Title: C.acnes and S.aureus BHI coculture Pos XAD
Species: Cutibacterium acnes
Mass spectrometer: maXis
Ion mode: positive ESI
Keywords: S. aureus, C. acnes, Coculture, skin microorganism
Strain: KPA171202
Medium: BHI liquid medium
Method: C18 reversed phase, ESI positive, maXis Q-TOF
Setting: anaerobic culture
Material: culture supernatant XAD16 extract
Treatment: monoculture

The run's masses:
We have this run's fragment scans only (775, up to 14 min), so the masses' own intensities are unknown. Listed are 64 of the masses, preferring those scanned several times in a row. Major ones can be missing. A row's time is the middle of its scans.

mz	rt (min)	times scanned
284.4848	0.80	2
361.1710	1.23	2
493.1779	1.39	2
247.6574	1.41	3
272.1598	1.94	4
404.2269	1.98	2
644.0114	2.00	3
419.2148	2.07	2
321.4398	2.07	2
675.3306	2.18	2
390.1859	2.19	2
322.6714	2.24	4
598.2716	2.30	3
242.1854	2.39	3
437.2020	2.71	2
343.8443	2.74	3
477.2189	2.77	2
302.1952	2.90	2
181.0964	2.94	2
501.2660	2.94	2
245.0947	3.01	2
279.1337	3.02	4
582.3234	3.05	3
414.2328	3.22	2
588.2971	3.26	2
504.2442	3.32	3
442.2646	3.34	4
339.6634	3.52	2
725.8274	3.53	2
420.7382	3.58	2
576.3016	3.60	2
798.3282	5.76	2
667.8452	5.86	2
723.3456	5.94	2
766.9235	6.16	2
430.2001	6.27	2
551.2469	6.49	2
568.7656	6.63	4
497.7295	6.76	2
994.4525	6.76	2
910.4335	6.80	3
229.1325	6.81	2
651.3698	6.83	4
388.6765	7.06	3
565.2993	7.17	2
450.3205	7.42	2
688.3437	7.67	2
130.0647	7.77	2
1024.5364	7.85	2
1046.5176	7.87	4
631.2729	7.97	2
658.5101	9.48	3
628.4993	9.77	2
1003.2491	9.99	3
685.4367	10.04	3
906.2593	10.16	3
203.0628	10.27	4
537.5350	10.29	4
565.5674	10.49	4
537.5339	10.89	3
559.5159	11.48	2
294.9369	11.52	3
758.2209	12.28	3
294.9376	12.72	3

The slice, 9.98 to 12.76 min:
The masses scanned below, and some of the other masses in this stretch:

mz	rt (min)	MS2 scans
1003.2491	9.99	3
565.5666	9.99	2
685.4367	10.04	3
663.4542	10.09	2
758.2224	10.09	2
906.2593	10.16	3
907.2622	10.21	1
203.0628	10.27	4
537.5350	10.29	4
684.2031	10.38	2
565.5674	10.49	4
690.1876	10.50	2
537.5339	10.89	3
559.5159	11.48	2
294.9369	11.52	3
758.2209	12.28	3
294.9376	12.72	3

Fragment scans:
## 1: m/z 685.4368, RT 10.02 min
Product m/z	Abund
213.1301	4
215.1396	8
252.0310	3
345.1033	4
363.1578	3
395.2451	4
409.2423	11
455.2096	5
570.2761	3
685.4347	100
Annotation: Tentative composition C42H63NaO4P+. Another ion of the same compound would help confirm this.

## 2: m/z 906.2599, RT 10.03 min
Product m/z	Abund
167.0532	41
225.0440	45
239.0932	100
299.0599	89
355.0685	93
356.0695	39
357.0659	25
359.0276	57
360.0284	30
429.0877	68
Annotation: Likely siloxane background ion. Estimated probability 0.95.

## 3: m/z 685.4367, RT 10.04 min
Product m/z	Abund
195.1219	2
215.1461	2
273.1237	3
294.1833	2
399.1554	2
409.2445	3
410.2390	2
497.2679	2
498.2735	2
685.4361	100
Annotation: Ion formula C42H63NaO4P+; adduct and structure open. Another ion of the same compound would help confirm this.

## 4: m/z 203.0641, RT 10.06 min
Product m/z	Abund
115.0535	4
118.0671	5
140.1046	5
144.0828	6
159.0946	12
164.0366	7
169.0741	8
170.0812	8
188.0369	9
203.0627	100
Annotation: Ion formula C11H11N2S+; adduct and structure open. This scan alone may not settle the call.

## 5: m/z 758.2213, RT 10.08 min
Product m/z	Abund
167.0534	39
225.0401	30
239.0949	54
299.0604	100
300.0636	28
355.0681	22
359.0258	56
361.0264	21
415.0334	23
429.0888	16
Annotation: Likely siloxane background ion. Estimated probability 0.95.

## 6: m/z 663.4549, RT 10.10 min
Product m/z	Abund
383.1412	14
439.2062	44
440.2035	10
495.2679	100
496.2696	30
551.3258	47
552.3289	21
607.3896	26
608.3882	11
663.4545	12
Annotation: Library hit: Tris(2,4-di-tert-butylphenyl)phosphate; C42H63O4P; [M+H]+; CC(C)(C)c1ccc(OP(=O)(Oc2ccc(C(C)(C)C)cc2C(C)(C)C)Oc2ccc(C(C)(C)C)cc2C(C)(C)C)c(C(C)(C)C)c1.
Peak assignments:
383.1412 = C22H24O4P+
495.2679 = C30H40O4P+
551.3258 = C34H48O4P+
607.3896 = C38H56O4P+
663.4545 = precursor

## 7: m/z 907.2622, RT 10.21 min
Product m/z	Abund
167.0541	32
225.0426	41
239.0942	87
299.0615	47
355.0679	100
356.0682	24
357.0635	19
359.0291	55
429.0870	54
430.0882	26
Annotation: Likely siloxane background ion. Estimated probability 0.95.

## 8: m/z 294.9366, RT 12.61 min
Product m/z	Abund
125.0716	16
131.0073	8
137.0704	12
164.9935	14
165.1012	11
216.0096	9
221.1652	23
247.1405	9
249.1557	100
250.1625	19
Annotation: Not annotated.

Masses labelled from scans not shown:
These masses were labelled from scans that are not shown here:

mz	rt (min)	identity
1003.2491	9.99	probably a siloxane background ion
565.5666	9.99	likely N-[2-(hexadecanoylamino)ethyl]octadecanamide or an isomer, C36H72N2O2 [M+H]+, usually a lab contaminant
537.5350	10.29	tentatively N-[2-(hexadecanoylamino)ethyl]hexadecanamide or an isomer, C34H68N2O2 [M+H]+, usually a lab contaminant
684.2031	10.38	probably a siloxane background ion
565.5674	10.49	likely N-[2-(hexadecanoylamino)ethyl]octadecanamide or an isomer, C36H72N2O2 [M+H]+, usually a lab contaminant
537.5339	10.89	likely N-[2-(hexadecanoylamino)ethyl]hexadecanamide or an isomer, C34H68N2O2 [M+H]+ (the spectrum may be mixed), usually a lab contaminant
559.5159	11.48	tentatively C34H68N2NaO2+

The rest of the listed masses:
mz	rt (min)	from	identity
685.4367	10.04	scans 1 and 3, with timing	probably [M+Na]+ of the molecule that gives 663.4542 (putatively Tris(2,4-di-tert-butylphenyl)phosphate), usually a lab contaminant
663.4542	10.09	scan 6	putatively Tris(2,4-di-tert-butylphenyl)phosphate, C42H63O4P [M+H]+, usually a lab contaminant
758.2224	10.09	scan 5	probably a siloxane background ion
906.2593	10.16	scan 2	probably a siloxane background ion
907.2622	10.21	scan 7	probably a siloxane background ion
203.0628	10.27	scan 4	probably C11H11N2S+
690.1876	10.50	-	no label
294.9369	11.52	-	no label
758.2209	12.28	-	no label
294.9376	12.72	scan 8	no label

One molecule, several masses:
- At 10.09 min, 2 masses probably come from one molecule, putatively Tris(2,4-di-tert-butylphenyl)phosphate (C42H63O4P), usually a lab contaminant: 663.4542 [M+H]+ and 685.4367 [M+Na]+.